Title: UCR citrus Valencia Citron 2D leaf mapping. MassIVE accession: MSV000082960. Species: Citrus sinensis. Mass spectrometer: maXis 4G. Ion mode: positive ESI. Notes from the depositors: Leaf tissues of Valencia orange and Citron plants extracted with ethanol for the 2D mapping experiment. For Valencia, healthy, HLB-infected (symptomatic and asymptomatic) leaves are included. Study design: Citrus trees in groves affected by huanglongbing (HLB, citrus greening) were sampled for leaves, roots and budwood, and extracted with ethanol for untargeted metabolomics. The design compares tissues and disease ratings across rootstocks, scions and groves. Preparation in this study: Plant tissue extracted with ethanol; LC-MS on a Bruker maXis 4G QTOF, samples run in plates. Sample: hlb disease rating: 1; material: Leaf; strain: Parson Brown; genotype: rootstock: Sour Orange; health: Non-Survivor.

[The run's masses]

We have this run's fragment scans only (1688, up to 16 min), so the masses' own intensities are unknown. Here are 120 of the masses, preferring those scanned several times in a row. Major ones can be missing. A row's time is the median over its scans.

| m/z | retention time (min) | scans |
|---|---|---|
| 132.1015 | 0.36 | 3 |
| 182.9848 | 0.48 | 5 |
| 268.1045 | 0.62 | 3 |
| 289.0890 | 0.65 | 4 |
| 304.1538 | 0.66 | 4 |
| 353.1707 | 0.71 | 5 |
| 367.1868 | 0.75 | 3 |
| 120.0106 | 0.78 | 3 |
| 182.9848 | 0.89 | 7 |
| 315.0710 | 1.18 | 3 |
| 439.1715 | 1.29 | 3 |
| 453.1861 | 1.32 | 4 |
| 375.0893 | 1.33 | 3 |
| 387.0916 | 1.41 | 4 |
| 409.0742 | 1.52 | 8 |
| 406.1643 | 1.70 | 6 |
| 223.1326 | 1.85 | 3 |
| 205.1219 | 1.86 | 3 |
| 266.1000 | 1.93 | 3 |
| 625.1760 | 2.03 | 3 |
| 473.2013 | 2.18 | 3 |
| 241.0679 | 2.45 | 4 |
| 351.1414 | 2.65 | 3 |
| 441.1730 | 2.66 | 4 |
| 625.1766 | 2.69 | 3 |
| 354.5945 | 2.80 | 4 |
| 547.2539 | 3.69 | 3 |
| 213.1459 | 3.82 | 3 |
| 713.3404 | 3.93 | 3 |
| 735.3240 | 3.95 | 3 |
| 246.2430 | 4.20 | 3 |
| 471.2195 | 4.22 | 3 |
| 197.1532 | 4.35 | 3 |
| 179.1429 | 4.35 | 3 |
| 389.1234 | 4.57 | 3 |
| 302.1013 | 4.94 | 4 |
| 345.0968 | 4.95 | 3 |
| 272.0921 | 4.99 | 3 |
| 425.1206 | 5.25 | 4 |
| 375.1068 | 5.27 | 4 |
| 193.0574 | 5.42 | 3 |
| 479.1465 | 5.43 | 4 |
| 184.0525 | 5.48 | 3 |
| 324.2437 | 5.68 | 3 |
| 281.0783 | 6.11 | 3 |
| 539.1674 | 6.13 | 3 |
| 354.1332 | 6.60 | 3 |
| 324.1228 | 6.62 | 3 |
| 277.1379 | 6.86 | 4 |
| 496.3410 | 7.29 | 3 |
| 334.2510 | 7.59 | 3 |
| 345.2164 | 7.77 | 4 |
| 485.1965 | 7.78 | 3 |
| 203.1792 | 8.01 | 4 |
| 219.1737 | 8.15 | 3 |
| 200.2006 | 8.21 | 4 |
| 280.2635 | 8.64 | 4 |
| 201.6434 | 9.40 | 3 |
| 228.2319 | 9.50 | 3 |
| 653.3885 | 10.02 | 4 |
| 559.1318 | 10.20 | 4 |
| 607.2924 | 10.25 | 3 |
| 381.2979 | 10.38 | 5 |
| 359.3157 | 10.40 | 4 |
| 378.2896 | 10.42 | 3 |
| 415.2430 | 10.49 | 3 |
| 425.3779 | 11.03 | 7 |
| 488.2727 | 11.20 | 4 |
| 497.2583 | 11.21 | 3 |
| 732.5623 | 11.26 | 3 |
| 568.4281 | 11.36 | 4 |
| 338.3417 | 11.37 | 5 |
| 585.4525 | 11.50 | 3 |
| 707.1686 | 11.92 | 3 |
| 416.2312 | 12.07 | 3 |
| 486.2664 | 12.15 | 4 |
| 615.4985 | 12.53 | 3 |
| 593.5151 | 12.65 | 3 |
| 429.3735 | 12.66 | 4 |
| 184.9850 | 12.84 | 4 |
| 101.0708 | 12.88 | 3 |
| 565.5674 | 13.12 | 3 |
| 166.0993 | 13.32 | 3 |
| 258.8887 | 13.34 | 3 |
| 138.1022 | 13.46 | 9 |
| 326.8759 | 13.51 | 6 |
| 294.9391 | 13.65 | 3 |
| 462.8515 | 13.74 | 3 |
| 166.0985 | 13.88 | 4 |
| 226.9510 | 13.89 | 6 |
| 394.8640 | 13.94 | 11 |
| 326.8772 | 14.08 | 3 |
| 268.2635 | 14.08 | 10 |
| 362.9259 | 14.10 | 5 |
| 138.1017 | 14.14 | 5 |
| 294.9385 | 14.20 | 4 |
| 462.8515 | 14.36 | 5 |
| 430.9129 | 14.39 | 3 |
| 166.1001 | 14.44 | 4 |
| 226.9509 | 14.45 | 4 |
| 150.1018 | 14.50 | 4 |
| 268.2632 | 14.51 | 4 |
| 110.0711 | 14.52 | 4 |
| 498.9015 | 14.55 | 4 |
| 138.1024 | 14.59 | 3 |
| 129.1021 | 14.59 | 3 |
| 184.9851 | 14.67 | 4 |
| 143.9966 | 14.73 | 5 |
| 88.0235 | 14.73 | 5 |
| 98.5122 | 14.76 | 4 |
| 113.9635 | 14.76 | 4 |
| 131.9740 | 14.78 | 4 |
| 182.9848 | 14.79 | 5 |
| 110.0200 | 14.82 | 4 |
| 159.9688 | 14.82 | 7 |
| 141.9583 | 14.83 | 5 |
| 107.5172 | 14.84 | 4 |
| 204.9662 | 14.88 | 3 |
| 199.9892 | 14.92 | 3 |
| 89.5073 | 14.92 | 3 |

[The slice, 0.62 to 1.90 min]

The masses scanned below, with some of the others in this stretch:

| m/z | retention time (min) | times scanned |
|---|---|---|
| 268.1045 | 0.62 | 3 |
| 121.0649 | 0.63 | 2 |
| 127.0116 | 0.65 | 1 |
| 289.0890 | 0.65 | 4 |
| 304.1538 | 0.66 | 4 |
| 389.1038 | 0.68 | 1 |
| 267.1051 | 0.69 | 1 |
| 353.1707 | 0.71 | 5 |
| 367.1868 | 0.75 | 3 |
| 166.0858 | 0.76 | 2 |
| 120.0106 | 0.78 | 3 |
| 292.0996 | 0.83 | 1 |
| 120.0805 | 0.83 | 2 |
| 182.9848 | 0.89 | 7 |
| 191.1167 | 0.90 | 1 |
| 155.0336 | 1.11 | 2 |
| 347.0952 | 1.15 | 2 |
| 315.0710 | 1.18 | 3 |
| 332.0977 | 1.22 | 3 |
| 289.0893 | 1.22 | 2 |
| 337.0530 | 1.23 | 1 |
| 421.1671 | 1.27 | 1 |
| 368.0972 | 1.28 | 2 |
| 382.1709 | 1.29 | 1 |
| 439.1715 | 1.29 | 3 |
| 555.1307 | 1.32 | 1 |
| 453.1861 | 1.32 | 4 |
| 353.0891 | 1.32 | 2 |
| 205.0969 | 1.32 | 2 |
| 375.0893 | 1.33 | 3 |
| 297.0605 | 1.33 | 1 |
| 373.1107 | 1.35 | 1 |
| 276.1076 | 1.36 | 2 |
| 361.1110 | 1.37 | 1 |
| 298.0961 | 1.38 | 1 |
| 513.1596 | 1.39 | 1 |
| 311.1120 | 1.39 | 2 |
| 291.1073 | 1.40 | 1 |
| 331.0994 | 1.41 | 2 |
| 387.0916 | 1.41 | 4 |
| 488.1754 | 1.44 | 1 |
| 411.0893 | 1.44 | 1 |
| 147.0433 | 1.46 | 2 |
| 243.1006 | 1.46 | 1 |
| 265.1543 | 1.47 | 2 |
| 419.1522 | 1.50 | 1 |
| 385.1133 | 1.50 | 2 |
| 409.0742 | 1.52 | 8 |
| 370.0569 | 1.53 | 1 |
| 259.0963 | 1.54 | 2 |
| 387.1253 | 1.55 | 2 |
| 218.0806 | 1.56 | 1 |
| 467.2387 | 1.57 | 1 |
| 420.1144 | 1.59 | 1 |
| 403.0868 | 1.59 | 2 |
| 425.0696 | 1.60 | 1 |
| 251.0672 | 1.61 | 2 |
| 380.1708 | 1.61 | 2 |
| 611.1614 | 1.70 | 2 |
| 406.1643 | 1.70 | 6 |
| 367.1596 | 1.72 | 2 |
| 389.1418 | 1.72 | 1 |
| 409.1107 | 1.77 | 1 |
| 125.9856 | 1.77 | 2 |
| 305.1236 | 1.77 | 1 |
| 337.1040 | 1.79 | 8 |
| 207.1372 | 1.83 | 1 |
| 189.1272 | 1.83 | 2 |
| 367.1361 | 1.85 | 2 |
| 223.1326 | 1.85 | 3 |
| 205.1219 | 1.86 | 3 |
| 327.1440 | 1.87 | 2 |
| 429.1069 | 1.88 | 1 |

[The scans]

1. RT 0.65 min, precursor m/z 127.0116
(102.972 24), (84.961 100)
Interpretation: Reads as inorganic or metal-containing ion.

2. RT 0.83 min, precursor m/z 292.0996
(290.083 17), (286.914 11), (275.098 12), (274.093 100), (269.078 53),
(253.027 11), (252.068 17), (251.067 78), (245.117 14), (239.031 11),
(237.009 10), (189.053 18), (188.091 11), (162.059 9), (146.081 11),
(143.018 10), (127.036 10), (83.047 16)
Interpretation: Best ion formula, uncertain: C11H18NO8+. This scan alone may not settle the call. Much of the strong signal is not assigned to this ion.

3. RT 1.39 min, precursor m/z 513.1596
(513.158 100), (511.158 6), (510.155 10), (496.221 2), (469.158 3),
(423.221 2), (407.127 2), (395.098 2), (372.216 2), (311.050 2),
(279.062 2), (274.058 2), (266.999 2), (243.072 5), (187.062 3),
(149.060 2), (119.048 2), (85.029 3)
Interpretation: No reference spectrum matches. Formula: undetermined. Low-mass fragments fit 85.029 C4H5O2+.

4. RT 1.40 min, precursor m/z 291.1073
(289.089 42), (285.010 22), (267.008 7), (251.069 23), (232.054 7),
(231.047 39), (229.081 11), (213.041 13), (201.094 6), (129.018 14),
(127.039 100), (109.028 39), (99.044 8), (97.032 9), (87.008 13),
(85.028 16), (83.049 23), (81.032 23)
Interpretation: Best ion formula, uncertain: C12H19O8+.
Peak assignments: 83.049: C5H7O+; 85.028: C4H5O2+; 87.008: C3H3O3+; 99.044: C5H7O2+; 109.028: C6H5O2+; 127.039: C6H7O3+; 129.018: C5H5O4+; 213.041: C9H9O6+

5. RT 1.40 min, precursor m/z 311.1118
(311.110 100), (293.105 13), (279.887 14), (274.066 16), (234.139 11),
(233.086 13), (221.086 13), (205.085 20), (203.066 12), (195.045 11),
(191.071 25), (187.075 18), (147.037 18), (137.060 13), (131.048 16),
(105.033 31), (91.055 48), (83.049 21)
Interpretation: Best ion formula, uncertain: C15H19O7+.

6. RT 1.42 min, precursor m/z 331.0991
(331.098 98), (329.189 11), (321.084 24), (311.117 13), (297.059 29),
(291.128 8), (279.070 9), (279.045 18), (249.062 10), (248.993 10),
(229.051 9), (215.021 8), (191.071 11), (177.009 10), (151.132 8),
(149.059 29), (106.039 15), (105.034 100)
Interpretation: C12H20NaO9+; most likely C12H20O9 as [M+Na]+. No structure assigned. Another ion of the same compound would help confirm this.
Peak assignments: 105.034: C7H5O+; 149.059: C9H9O2+; 191.071: C11H11O3+; 249.062: C9H13O8+ (loss of C3H7NaO); 331.098: precursor

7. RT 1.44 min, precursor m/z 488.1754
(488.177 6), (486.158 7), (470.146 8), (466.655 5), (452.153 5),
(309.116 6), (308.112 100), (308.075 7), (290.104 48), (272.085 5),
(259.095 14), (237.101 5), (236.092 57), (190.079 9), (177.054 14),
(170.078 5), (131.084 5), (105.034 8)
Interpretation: C21H30NO12+; most likely C21H29NO12 as [M+H]+. No structure assigned. This scan alone may not settle the call.
Peak assignments: 105.034: C7H5O+; 177.054: C10H9O3+; 236.092: C12H14NO4+; 259.095: C15H15O4+; 290.104: C15H16NO5+; 308.075: C14H14NO7+; 308.112: C15H18NO6+; 452.153: C21H26NO10+ (loss of 2 H2O); 488.177: precursor

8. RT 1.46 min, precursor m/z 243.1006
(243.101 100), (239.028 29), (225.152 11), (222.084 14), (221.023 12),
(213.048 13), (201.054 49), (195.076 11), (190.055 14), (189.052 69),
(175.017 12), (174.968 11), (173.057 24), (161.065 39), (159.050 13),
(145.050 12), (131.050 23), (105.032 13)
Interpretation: The ion is C15H15O3+. This scan alone may not settle the call.

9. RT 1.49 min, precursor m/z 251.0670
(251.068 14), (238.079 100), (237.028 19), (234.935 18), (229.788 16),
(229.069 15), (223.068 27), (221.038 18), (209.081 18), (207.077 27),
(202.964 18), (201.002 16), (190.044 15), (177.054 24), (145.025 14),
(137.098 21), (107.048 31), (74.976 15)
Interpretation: Best ion formula, uncertain: C14H12NaO3+. Another ion of the same compound would help confirm this. Much of the strong signal is not assigned to this ion.

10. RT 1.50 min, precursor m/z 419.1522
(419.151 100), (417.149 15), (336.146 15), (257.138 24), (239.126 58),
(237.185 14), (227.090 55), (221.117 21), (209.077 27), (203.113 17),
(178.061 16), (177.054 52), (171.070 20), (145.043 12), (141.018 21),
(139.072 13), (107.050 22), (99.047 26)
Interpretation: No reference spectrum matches. Formula: undetermined.

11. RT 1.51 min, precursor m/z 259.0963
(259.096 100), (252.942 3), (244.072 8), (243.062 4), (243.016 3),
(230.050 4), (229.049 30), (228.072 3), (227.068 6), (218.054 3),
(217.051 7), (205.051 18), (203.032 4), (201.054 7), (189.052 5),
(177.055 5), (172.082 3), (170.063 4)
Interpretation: C15H15O4+; most likely C15H14O4 as [M+H]+. No structure assigned. This scan alone may not settle the call.
Peak assignments: 177.055: C10H9O3+ (loss of C5H6O); 201.054: C12H9O3+ (loss of C3H6O); 217.051: C12H9O4+ (loss of C3H6); 229.049: C13H9O4+ (loss of C2H6); 259.096: precursor
Chance of each structure for C15H14O4 [M+H]+: Xanthoxyletin, COc1c2c(cc3oc(=O)ccc13)OC(C)(C)C=C2: 0.21; Alloxanthoxyletin, COc1cc2oc(=O)ccc2c2c1C=CC(C)(C)O2: 0.13; 5-Methoxyseselin, COc1cc2c(c3oc(=O)ccc13)C=CC(C)(C)O2: 0.12; 4-methoxy-8,8-dimethylpyrano[2,3-f]chromen-2-one, COc1cc(=O)oc2c3c(ccc12)OC(C)(C)C=C3: 0.10; not listed: 0.44

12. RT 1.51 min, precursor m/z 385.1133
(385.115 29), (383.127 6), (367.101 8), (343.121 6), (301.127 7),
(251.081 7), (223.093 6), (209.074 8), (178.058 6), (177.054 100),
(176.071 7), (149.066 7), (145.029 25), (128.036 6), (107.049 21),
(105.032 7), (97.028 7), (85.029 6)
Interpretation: Best ion formula, uncertain: C17H21O10+.
Peak assignments: 85.029: C4H5O2+; 97.028: C5H5O2+; 105.032: C7H5O+; 107.049: C7H7O+; 145.029: C9H5O2+; 177.054: C10H9O3+; 301.127: C14H21O7+ (loss of C3O3); 367.101: C17H19O9+ (loss of H2O); 385.115: precursor

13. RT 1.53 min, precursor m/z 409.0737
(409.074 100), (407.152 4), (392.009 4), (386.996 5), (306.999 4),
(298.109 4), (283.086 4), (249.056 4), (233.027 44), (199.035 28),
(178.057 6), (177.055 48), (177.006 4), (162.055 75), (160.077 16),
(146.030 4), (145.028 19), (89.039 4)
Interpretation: Best ion formula, uncertain: C16H18NaO11+. This scan alone may not settle the call.
Peak assignments: 89.039: C7H5+; 145.028: C9H5O2+; 177.055: C10H9O3+; 199.035: C10H8NaO3+; 409.074: precursor

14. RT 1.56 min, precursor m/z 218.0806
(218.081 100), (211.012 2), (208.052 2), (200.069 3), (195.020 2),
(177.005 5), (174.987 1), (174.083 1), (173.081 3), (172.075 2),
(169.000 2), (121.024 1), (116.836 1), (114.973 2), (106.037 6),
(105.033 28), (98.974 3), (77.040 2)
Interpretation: Best ion formula, uncertain: C12H12NO3+.
Peak assignments: 105.033: C7H5O+; 172.075: C11H10NO+ (loss of CH2O2); 200.069: C12H10NO2+ (loss of H2O); 218.081: precursor

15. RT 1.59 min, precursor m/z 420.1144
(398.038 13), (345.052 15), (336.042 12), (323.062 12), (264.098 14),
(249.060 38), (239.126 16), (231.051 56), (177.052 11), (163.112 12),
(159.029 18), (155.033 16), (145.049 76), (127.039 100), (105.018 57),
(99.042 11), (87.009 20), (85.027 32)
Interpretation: C16H22NO12+; most likely C16H18O12 as [M+NH4]+. No structure assigned.
Peak assignments: 85.027: C4H5O2+; 87.009: C3H3O3+; 105.018: C3H5O4+; 127.039: C6H7O3+; 145.049: C6H9O4+; 155.033: C7H7O4+; 159.029: C6H7O5+; 163.112: C11H15O+; 231.051: C9H11O7+; 239.126: C13H19O4+; 249.060: C9H13O8+; 323.062: C11H15O11+ (loss of C5H7NO)
Chance of each structure for C16H18O12 [M+NH4]+: O=C(O)CC(=O)OCC1OC(Oc2ccc(C(=O)O)cc2O)C(O)C(O)C1O (in silico): 0.06; O=C(O)CC(=O)OCC1OC(Oc2ccc(O)cc2C(=O)O)C(O)C(O)C1O (in silico): 0.05; not listed: 0.89

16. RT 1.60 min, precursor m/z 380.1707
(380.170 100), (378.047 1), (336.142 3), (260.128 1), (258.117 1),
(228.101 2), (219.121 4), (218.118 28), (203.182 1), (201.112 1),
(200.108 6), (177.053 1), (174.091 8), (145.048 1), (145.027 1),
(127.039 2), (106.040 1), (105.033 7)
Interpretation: C19H26NO7+; most likely C19H25NO7 as [M+H]+. No structure assigned.
Peak assignments: 105.033: C7H5O+; 127.039: C6H7O3+; 174.091: C11H12NO+; 200.108: C13H14NO+; 218.118: C13H16NO2+; 228.101: C14H14NO2+; 260.128: C15H18NO3+; 336.142: C17H22NO6+ (loss of C2H4O); 380.170: precursor

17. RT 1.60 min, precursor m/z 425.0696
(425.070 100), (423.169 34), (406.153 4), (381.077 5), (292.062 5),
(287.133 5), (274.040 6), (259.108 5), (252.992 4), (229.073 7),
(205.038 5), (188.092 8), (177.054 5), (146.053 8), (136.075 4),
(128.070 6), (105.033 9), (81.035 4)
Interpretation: Elutes with scan 15, and the two masses fit one molecule, C16H18O12, as [M+NH4]+ there and [M+Na]+ here. That would make the ion C16H18NaO12+.

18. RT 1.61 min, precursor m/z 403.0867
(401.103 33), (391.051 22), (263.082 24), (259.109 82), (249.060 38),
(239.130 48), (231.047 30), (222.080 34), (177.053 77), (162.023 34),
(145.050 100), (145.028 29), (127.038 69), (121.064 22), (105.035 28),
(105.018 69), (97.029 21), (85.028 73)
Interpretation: Appears at about the same time as scan 15, and together they fit one molecule, C16H18O12, as [M+NH4]+ there and [M+H]+ here. The ion is then C16H19O12+.

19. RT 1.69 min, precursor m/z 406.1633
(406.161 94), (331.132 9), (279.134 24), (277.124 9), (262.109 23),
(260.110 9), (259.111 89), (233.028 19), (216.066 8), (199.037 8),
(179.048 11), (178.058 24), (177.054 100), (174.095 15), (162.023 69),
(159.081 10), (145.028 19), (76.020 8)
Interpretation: Best ion formula, uncertain: C24H24NO5+. This scan alone may not settle the call.
Peak assignments: 145.028: C9H5O2+; 159.081: C11H11O+; 177.054: C10H9O3+; 179.048: C13H7O+; 199.037: C12H7O3+; 216.066: C12H10NO3+; 259.111: C19H15O+; 262.109: C14H16NO4+; 277.124: C19H17O2+; 331.132: C22H19O3+ (loss of C2H5NO2); 406.161: precursor

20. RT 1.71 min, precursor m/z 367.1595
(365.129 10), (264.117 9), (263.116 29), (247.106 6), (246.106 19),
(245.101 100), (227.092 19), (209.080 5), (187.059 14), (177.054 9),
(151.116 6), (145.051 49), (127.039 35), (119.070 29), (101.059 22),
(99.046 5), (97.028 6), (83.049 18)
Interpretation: C15H27O10+; most likely C15H26O10 as [M+H]+. No structure assigned. Likely class: Saccharolipids.
Peak assignments: 83.049: C5H7O+; 97.028: C5H5O2+; 101.059: C5H9O2+; 119.070: C5H11O3+; 127.039: C6H7O3+; 145.051: C6H9O4+; 177.054: C10H9O3+; 187.059: C8H11O5+; 245.101: C11H17O6+

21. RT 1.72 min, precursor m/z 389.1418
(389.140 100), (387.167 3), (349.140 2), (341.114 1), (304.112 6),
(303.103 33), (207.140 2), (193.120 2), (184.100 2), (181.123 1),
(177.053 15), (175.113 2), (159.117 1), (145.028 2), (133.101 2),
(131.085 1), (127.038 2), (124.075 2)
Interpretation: Appears at about the same time as scan 20, and together they fit one molecule, C15H26O10, as [M+H]+ there and [M+Na]+ here. The ion is then C15H26NaO10+.
Peak assignments: 131.085: C10H11+; 133.101: C10H13+; 145.028: C9H5O2+; 159.117: C12H15+; 207.140: C13H19O2+; 303.103: C11H20NaO8+ (loss of C4H6O2); 389.140: precursor

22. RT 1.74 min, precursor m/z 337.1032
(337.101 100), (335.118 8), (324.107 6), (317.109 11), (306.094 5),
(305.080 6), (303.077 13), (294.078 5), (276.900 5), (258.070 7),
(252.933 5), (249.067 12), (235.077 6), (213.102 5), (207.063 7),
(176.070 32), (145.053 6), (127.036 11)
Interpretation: Best ion formula, uncertain: C18H18NaO5+. This scan alone may not settle the call.

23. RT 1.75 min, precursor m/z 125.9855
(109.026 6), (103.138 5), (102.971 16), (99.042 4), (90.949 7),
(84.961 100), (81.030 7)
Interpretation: Probably not a sample metabolite as such: calcium adduct ion, CaC3H4NO2+.

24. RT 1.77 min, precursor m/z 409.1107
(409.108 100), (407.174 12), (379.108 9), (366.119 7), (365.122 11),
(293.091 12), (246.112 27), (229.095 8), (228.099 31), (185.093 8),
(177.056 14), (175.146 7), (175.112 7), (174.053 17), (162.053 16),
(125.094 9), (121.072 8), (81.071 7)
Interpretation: Best ion formula, uncertain: C17H22NaO10+. Another ion of the same compound would help confirm this.

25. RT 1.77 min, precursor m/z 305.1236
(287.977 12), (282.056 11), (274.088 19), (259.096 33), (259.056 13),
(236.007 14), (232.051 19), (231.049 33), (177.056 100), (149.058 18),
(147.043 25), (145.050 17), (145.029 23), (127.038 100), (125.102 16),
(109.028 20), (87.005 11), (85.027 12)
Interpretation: Best ion formula, uncertain: C13H21O8+. This scan alone may not settle the call.
Peak assignments: 85.027: C4H5O2+; 109.028: C6H5O2+; 127.038: C6H7O3+; 145.029: C9H5O2+; 145.050: C6H9O4+; 147.043: C9H7O2+; 149.058: C9H9O2+; 177.056: C10H9O3+; 231.049: C9H11O7+ (loss of C4H10O)

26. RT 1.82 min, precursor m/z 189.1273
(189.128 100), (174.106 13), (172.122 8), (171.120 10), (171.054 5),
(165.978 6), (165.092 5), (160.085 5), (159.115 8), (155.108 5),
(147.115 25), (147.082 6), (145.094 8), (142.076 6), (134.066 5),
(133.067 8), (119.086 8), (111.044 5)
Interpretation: C13H17O+; most likely C13H16O as [M+H]+. No structure assigned.

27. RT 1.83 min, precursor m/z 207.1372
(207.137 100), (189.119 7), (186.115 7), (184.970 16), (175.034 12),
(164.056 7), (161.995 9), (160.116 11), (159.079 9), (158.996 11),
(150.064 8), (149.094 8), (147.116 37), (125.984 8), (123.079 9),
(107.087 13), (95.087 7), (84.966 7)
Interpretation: Best ion formula, uncertain: C13H19O2+.

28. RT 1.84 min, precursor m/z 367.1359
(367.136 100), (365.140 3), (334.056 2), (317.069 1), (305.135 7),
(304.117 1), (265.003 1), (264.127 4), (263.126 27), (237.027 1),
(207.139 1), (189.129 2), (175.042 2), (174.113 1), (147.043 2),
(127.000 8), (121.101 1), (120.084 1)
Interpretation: C16H24NaO8+; most likely C16H24O8 as [M+Na]+. No structure assigned. Likely class: Carboxylic acids and derivatives.
Peak assignments: 121.101: C9H13+; 127.000: C3H4NaO4+; 147.043: C9H7O2+; 189.129: C13H17O+; 207.139: C13H19O2+; 305.135: C15H22NaO5+ (loss of CH2O3); 367.136: precursor

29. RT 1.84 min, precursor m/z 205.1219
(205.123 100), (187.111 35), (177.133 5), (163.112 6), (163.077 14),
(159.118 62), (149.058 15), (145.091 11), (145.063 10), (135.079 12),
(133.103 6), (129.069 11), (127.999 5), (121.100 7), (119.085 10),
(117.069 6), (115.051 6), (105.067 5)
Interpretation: C13H17O2+; most likely C13H16O2 as [M+H]+. No structure assigned.
Peak assignments: 117.069: C9H9+ (loss of C4H8O2); 119.085: C9H11+ (loss of C4H6O2); 121.100: C9H13+ (loss of C4H4O2); 129.069: C10H9+ (loss of C3H8O2); 135.079: C9H11O+ (loss of C4H6O); 149.058: C9H9O2+ (loss of C4H8); 159.118: C12H15+ (loss of CH2O2); 163.112: C11H15O+ (loss of C2H2O); 187.111: C13H15O+ (loss of H2O); 205.123: precursor
Chance of each structure for C13H16O2 [M+H]+: 1-butyl-1,4-dihydroisochromen-3-one, CCCCC1OC(=O)Cc2ccccc21: 0.04; 2,6,8a-trimethyl-5,8-dihydro-4aH-naphthalene-1,4-dione, CC1=CCC2(C)C(=O)C(C)=CC(=O)C2C1: 0.04; 4-methyl-3-propyl-3,4-dihydroisochromen-1-one, CCCC1OC(=O)c2ccccc2C1C: 0.04; not listed: 0.88

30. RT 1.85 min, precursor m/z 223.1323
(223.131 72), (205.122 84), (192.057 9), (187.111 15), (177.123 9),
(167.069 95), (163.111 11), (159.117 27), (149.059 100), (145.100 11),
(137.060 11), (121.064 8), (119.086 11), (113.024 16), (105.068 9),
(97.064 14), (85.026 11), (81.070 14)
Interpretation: The ion is C13H19O3+.
Peak assignments: 81.070: C6H9+; 97.064: C6H9O+; 105.068: C8H9+; 113.024: C5H5O3+; 119.086: C9H11+; 121.064: C8H9O+; 137.060: C8H9O2+ (loss of C5H10O); 145.100: C11H13+ (loss of C2H6O3); 149.059: C9H9O2+ (loss of C4H10O); 159.117: C12H15+ (loss of CH2O2 + H2O); 163.111: C11H15O+ (loss of C2H4O2); 167.069: C9H11O3+ (loss of C4H8); 187.111: C13H15O+ (loss of 2 H2O); 205.122: C13H17O2+ (loss of H2O); 223.131: precursor

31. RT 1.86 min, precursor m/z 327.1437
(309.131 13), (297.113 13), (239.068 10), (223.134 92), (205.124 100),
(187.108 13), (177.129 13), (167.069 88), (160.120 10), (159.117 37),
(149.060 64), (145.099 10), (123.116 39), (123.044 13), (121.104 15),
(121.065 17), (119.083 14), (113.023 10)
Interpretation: Best ion formula, uncertain: C16H23O7+.
Peak assignments: 113.023: C5H5O3+; 121.065: C8H9O+; 123.044: C7H7O2+; 123.116: C9H15+; 149.060: C9H9O2+; 159.117: C12H15+; 167.069: C9H11O3+; 177.129: C12H17O+; 205.124: C13H17O2+; 223.134: C13H19O3+; 239.068: C15H11O3+; 309.131: C16H21O6+ (loss of H2O)

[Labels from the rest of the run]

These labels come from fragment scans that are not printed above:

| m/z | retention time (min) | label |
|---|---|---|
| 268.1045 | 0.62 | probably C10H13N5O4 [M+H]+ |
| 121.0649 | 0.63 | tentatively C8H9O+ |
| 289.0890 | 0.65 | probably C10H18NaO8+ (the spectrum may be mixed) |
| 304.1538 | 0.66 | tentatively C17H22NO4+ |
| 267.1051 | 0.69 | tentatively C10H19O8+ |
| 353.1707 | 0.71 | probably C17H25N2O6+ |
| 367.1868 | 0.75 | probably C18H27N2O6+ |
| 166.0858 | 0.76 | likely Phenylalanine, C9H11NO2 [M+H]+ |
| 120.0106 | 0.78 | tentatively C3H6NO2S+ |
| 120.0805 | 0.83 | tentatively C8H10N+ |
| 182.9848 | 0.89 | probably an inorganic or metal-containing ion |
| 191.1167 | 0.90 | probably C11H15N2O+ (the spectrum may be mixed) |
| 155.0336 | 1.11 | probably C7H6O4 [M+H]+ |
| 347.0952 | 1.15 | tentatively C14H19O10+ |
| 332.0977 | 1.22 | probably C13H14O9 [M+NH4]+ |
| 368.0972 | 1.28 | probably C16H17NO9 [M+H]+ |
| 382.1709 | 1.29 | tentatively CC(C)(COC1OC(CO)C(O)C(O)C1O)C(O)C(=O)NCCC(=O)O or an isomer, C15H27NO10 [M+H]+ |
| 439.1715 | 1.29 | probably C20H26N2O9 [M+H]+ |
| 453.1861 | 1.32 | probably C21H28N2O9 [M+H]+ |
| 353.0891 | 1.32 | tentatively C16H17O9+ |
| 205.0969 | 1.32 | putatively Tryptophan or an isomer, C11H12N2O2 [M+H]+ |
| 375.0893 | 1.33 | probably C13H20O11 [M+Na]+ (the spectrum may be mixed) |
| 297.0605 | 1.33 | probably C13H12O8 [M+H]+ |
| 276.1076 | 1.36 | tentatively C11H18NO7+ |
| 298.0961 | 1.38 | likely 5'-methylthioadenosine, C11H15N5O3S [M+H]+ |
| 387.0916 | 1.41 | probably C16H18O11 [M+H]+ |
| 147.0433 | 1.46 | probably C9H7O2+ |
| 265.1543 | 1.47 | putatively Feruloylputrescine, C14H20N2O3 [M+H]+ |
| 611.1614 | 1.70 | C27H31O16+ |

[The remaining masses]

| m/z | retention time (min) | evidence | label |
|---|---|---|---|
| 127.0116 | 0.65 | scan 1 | probably an inorganic or metal-containing ion |
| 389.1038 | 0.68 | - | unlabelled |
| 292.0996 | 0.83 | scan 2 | tentatively C11H18NO8+ (the spectrum may be mixed) |
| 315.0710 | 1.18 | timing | probably [M+H]+ of the molecule that gives 332.0977 (C13H14O9) |
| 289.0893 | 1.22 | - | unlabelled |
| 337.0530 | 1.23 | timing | probably [M+Na]+ of the molecule that gives 332.0977 (C13H14O9) |
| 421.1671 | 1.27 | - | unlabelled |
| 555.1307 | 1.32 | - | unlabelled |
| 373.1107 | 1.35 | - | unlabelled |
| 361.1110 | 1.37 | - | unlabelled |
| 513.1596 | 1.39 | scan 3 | unlabelled |
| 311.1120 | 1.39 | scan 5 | tentatively C15H19O7+ |
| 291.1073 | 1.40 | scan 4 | tentatively C12H19O8+ |
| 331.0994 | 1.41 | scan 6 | probably C12H20O9 [M+Na]+ |
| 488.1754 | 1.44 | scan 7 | probably C21H29NO12 [M+H]+ |
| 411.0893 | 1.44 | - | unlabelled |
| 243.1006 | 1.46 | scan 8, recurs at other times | probably C15H15O3+ (perhaps background, or a peak's tail) |
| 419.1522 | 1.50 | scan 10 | unlabelled |
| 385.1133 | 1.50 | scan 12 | tentatively C17H21O10+ |
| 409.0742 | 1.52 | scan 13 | tentatively C16H18NaO11+ |
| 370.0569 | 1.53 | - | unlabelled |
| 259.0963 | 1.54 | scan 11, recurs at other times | probably C15H14O4 [M+H]+ (perhaps background, or a peak's tail) |
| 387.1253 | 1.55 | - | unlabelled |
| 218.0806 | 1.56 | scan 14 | tentatively C12H12NO3+ |
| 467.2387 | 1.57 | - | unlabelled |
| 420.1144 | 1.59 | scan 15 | probably C16H18O12 [M+NH4]+ |
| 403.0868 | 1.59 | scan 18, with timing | probably [M+H]+ of the molecule that gives 420.1144 (C16H18O12) |
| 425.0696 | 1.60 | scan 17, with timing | probably [M+Na]+ of the molecule that gives 420.1144 (C16H18O12) |
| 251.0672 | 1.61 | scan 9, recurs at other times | tentatively C14H12NaO3+ (the spectrum may be mixed) (perhaps background, or a peak's tail) |
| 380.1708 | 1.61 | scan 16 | probably C19H25NO7 [M+H]+ |
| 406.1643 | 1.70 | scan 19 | tentatively C24H24NO5+ |
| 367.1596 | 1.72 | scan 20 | probably C15H26O10 [M+H]+ |
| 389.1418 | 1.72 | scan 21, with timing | probably [M+Na]+ of the molecule that gives 367.1596 (C15H26O10) |
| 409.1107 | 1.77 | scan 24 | tentatively C17H22NaO10+ |
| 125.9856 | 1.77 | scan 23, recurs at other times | probably a calcium adduct ion (perhaps background, or a peak's tail) |
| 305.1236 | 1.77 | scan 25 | tentatively C13H21O8+ |
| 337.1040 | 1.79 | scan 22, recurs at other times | tentatively C18H18NaO5+ (perhaps background, or a peak's tail) |
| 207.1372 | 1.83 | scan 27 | tentatively C13H19O2+ |
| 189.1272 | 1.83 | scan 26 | probably C13H16O [M+H]+ |
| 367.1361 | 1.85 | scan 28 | probably C16H24O8 [M+Na]+ |
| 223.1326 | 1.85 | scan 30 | C13H19O3+ |
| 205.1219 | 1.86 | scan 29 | probably C13H16O2 [M+H]+ |
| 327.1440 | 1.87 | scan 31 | tentatively C16H23O7+ |
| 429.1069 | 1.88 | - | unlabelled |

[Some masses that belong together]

- At 1.22 min, 3 masses probably come from one molecule, C13H14O9: 332.0977 [M+NH4]+, 315.0710 [M+H]+ and 337.0530 [M+Na]+.
- At 1.59 min, 3 masses probably come from one molecule, C16H18O12: 420.1144 [M+NH4]+, 403.0868 [M+H]+ and 425.0696 [M+Na]+.
- At 1.72 min, 2 masses probably come from one molecule, C15H26O10: 367.1596 [M+H]+ and 389.1418 [M+Na]+.